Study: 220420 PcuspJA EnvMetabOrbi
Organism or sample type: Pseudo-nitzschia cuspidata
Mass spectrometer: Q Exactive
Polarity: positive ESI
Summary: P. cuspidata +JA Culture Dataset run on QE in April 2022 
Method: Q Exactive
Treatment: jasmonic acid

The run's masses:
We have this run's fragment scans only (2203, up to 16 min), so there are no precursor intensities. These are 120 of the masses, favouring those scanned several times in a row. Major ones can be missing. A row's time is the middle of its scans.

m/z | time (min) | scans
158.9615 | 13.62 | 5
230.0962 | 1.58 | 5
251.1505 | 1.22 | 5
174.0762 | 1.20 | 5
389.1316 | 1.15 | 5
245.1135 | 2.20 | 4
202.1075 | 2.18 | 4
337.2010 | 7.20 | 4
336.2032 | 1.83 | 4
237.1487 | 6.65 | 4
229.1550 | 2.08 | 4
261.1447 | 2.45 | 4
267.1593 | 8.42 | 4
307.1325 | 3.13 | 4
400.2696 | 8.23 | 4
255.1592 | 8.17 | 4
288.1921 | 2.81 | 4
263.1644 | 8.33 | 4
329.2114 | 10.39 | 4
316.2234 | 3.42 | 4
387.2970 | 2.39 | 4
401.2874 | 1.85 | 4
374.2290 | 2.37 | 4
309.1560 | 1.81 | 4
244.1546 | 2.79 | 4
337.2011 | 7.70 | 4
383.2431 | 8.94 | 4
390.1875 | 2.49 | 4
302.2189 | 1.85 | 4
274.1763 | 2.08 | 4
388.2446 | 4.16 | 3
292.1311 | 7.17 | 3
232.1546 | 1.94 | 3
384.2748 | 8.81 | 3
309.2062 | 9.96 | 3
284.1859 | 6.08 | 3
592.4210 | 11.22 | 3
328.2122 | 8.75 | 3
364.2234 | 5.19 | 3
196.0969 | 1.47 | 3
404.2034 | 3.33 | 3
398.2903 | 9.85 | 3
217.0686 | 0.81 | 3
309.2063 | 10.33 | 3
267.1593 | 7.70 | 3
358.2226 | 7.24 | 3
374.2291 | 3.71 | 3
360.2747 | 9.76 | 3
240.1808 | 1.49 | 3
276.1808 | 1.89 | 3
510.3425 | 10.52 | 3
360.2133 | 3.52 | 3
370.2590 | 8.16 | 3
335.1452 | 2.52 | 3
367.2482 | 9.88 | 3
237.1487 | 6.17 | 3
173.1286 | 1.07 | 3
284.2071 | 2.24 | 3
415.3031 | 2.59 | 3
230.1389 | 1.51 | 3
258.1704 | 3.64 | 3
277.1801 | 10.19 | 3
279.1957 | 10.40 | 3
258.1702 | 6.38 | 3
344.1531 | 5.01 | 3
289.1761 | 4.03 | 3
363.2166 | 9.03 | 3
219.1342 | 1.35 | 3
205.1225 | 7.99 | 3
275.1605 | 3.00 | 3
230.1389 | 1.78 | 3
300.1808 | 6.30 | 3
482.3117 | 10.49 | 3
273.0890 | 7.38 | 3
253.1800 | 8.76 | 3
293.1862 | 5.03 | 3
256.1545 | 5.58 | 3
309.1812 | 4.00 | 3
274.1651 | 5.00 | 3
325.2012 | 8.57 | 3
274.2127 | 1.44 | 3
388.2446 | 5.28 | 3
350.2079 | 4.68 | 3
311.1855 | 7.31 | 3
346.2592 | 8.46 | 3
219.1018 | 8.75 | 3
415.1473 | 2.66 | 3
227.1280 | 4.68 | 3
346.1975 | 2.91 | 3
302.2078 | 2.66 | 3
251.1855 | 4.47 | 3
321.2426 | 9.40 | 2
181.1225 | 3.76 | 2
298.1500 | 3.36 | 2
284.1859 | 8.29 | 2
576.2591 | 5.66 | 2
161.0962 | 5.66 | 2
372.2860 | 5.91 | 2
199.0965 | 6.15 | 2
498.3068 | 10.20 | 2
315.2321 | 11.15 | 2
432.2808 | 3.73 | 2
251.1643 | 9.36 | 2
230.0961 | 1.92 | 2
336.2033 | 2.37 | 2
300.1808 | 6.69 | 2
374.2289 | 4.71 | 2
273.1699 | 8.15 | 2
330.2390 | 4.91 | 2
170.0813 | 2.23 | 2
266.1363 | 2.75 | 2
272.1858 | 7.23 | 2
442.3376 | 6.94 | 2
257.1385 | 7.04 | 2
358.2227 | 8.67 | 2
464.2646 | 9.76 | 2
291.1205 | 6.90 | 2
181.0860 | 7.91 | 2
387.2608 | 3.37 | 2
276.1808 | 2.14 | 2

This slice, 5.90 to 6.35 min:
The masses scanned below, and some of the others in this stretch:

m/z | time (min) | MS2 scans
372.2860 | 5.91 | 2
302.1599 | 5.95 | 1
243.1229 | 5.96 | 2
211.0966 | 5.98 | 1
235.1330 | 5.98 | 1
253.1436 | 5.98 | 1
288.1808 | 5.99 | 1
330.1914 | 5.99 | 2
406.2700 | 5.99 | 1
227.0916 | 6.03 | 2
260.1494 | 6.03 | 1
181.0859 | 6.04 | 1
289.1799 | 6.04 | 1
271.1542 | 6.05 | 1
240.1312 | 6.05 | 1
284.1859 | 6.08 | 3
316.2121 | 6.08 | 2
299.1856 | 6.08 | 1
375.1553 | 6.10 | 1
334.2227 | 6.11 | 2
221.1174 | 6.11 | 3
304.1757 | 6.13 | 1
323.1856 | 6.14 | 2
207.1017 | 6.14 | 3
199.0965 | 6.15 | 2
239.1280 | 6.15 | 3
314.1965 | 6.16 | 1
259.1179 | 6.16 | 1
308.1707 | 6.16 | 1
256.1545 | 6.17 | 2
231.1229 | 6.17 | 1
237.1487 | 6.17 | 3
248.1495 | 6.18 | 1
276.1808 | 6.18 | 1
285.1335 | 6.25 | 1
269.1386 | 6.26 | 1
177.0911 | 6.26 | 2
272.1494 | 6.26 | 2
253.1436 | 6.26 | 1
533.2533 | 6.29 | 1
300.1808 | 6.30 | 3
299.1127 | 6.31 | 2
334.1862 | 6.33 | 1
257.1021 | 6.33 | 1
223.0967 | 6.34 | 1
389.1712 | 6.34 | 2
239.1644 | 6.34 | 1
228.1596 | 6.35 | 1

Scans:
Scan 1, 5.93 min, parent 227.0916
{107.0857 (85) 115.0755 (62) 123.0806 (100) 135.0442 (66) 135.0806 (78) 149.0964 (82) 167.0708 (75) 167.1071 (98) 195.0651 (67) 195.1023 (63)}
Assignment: C11H15O5+; most likely C11H14O5 as [M+H]+. No structure assigned. Estimated probability 0.83.

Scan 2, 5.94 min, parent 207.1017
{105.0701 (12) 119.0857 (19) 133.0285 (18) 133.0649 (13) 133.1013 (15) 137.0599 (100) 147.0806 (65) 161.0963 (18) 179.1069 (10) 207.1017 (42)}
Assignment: The ion is C12H15O3+. Estimated probability 1.00.

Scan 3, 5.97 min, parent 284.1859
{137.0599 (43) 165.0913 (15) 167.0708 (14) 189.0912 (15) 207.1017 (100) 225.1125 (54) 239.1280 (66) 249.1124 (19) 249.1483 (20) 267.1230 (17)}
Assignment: C15H26NO4+; most likely C15H22O4 as [M+NH4]+. No structure assigned. Estimated probability 0.74.

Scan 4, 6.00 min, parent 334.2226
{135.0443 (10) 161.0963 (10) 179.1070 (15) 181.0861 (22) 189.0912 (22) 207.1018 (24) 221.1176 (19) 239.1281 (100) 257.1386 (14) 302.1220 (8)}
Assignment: The ion is C16H32NO6+. This ion alone may not settle the call. Estimated probability 0.93.

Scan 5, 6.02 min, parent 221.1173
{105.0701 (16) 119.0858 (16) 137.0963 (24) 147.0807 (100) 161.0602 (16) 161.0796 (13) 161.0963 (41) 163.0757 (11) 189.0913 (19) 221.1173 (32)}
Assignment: The ion is C13H17O3+. Estimated probability 1.00.

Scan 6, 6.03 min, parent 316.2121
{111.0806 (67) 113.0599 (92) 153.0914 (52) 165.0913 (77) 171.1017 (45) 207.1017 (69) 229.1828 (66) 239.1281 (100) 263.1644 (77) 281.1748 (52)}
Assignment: The ion is C16H30NO5+. Estimated probability 1.00.

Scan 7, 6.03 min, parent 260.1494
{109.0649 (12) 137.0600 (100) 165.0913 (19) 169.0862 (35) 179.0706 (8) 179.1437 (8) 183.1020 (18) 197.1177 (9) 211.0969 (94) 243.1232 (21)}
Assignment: The ion is C12H22NO5+. Estimated probability 1.00.

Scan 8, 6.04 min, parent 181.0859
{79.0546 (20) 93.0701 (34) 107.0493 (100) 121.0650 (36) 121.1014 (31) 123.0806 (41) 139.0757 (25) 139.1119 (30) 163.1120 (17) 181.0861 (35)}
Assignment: The ion is C10H13O3+. Estimated probability 1.00.

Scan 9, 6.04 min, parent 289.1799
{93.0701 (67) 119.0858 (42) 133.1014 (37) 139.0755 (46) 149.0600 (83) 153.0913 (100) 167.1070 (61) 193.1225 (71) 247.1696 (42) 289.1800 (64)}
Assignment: The ion is C18H25O3+. Estimated probability 0.99.

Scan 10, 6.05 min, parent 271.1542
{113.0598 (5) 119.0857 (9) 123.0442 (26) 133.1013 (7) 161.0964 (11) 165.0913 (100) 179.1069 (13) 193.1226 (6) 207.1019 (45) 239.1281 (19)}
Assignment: C14H23O5+; most likely C14H22O5 as [M+H]+. No structure assigned. Estimated probability 0.96.

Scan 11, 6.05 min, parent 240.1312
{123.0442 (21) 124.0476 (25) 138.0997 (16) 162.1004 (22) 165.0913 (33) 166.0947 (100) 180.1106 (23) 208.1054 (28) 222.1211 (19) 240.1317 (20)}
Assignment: The ion is C13H19O4+. What was isolated is the M+1 isotope of that ion.

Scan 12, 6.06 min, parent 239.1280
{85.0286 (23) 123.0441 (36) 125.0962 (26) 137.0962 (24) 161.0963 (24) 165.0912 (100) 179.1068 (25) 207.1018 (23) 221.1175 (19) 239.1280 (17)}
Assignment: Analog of Methyl jasmonate (CCC=CCC1C(=O)CCC1CC(=O)OC); mass difference +13.9793, +O -H2. Formula C13H18O4, [M+H]+. The link is tentative.

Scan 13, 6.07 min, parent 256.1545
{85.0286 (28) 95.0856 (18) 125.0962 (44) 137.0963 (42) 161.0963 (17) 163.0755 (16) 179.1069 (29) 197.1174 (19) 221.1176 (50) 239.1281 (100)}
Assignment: The ion is C13H22NO4+. Estimated probability 1.00.

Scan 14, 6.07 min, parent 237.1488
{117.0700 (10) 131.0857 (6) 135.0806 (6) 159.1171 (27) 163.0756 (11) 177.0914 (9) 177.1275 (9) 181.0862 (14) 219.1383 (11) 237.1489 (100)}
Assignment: The ion is C14H21O3+. Estimated probability 1.00.

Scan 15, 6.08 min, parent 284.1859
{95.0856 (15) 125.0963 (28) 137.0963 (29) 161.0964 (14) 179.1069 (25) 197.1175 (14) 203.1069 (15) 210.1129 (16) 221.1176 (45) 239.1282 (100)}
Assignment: C15H26NO4+; most likely C15H22O4 as [M+NH4]+. No structure assigned. A better scan would help confirm this. Estimated probability 0.92.

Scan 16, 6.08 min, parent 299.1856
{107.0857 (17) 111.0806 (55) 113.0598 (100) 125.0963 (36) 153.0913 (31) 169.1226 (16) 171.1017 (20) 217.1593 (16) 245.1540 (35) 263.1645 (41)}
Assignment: The ion is C16H27O5+. Estimated probability 0.99.

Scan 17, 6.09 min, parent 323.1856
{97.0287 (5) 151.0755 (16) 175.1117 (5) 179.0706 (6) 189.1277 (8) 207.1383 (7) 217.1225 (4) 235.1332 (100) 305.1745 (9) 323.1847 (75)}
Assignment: The ion is C18H27O5+. Estimated probability 1.00.

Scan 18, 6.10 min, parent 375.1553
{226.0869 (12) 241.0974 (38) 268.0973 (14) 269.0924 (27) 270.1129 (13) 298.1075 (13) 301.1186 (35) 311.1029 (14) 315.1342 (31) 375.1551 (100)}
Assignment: C19H23N2O6+; most likely C19H22N2O6 as [M+H]+. No structure assigned. Estimated probability 0.92.

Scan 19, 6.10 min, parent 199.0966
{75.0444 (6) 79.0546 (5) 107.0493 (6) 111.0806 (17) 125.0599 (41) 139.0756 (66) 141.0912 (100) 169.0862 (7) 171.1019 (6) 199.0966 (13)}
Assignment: The ion is C10H15O4+. Estimated probability 1.00.

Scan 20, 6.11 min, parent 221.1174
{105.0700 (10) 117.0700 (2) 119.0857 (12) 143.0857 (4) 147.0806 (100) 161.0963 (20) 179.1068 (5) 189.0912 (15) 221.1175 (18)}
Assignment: The ion is C13H17O3+. Estimated probability 1.00.

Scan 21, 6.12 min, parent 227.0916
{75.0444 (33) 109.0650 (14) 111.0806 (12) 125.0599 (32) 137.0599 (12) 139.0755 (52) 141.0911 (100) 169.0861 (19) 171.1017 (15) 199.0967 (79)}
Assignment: The ion is C11H15O5+. Estimated probability 1.00.

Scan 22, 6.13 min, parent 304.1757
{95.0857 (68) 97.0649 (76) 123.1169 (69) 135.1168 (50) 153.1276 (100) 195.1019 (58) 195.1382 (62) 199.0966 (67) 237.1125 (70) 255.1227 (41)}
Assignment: The ion is C14H26NO6+. Estimated probability 0.98.

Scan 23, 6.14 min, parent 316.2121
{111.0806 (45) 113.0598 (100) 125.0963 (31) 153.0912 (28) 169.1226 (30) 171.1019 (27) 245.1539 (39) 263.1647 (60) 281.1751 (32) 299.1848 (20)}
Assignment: The ion is C16H30NO5+. Estimated probability 1.00.

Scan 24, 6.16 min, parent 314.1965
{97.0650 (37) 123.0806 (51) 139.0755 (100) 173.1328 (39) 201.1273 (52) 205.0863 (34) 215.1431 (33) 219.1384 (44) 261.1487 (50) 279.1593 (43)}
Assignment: C16H28NO5+; most likely C16H24O5 as [M+NH4]+. No structure assigned. Estimated probability 0.99.

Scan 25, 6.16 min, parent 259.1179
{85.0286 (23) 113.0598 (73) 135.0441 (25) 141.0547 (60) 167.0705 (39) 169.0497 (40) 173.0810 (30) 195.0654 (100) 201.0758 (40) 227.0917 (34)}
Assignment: The ion is C12H19O6+. Estimated probability 1.00.

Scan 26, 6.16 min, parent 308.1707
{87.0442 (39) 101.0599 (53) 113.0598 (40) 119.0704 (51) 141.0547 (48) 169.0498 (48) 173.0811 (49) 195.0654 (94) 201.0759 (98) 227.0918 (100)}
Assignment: Best ion formula, uncertain: C13H26NO7+. Estimated probability 0.80.

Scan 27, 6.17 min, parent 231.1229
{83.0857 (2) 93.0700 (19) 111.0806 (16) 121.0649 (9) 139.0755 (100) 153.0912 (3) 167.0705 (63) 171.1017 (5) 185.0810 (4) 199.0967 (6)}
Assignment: C11H19O5+; most likely C11H18O5 as [M+H]+. No structure assigned. Estimated probability 0.99.
Possible structures for C11H18O5 [M+H]+ (probability):
dimethyl 4-oxononanedioate, COC(=O)CCCCC(=O)CCC(=O)OC: 18%
not listed: 82%

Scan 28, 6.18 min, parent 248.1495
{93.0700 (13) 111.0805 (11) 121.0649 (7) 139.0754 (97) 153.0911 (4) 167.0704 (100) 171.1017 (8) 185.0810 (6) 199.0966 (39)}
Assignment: Elutes with scan 27, and the two masses fit one molecule, C11H18O5, as [M+H]+ there and [M+NH4]+ here. So this ion is probably C11H22NO5+.

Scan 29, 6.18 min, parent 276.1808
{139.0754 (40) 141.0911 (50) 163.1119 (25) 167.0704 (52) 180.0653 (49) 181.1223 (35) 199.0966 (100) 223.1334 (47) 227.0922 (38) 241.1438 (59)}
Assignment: Best ion formula, uncertain: C13H26NO5+. Estimated probability 0.60.

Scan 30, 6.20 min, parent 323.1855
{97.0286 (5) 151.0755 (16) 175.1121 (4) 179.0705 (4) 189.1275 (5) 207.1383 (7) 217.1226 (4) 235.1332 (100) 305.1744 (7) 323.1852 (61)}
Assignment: The ion is C18H27O5+. Estimated probability 1.00.

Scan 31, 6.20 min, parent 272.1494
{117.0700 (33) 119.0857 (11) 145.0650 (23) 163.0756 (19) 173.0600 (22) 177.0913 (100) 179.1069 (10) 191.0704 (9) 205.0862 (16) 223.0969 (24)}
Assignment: The ion is C13H22NO5+. Estimated probability 1.00.

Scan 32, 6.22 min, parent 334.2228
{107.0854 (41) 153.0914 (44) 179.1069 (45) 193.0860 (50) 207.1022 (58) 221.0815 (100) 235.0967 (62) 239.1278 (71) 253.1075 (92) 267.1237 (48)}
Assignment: Best ion formula, uncertain: C16H32NO6+. This ion alone may not settle the call. Estimated probability 0.63.

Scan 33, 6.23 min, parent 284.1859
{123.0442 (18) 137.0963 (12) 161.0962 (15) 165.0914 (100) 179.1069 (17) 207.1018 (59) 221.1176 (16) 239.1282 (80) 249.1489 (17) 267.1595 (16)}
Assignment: The ion is C15H26NO4+. Estimated probability 0.99.

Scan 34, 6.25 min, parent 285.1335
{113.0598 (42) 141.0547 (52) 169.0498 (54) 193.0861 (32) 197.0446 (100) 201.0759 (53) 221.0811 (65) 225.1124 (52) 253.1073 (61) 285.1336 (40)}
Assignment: C14H21O6+; most likely C14H20O6 as [M+H]+. No structure assigned. Estimated probability 0.85.

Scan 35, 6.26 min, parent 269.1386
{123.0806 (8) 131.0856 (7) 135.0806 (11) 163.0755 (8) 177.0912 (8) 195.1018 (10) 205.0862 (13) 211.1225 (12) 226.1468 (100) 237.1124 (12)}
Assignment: C14H21O5+; most likely C14H20O5 as [M+H]+. No structure assigned. Much of the strong signal is not assigned to this ion.

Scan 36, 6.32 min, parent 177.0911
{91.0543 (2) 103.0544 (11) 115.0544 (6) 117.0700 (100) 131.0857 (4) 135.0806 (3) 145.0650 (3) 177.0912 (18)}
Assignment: Best ion formula, uncertain: C11H13O2+. May be an in-source fragment. Estimated probability 0.80.

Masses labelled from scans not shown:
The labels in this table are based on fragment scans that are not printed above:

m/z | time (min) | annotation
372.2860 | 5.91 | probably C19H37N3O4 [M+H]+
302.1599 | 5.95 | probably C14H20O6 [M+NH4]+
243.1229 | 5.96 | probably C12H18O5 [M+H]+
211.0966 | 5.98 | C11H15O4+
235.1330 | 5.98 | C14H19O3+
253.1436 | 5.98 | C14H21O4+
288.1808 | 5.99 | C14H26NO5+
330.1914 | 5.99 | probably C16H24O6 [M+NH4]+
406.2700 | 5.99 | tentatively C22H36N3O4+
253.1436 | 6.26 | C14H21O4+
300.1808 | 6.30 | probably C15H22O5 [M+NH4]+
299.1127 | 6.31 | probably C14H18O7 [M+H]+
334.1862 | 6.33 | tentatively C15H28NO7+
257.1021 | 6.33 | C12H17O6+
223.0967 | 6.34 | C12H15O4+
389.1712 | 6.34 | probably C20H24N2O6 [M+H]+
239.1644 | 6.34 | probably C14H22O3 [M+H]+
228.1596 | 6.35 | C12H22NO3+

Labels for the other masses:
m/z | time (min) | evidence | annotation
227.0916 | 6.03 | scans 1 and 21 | probably C11H14O5 [M+H]+
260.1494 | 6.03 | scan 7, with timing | probably [M+NH4]+ of the molecule that gives 243.1229 (C12H18O5)
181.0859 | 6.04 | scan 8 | C10H13O3+
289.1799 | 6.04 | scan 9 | C18H25O3+
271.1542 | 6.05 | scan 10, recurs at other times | probably C14H22O5 [M+H]+ (perhaps background, or a peak's tail)
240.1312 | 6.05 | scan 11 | perhaps an isotope peak of C13H19O4+
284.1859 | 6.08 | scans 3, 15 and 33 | probably C15H22O4 [M+NH4]+
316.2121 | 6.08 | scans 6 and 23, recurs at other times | C16H30NO5+ (perhaps background, or a peak's tail)
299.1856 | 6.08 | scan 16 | C16H27O5+
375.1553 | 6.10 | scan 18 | probably C19H22N2O6 [M+H]+
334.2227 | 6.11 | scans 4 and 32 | probably C16H32NO6+
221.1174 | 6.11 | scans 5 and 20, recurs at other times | C13H17O3+ (perhaps background, or a peak's tail)
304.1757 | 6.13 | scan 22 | C14H26NO6+
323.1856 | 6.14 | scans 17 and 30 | C18H27O5+
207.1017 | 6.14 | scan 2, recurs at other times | C12H15O3+ (perhaps background, or a peak's tail)
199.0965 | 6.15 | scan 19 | C10H15O4+
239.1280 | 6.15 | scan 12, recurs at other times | probably C13H18O4 [M+H]+ (perhaps background, or a peak's tail)
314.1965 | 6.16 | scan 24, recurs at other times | probably C16H24O5 [M+NH4]+ (perhaps background, or a peak's tail)
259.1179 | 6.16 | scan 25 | C12H19O6+
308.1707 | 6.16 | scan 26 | tentatively C13H26NO7+
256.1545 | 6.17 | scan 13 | C13H22NO4+
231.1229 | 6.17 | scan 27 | probably C11H18O5 [M+H]+
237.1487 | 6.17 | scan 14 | C14H21O3+
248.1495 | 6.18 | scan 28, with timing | probably [M+NH4]+ of the molecule that gives 231.1229 (C11H18O5)
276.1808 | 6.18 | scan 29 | tentatively C13H26NO5+
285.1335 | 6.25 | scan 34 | probably C14H20O6 [M+H]+
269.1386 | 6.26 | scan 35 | probably C14H20O5 [M+H]+ (the spectrum may be mixed)
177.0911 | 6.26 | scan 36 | tentatively C11H13O2+
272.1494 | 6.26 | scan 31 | C13H22NO5+
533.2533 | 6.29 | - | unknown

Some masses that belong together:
- At 5.96 min, 2 masses probably come from one molecule, C12H18O5: 243.1229 [M+H]+ and 260.1494 [M+NH4]+.
- At 6.17 min, 2 masses probably come from one molecule, C11H18O5: 231.1229 [M+H]+ and 248.1495 [M+NH4]+.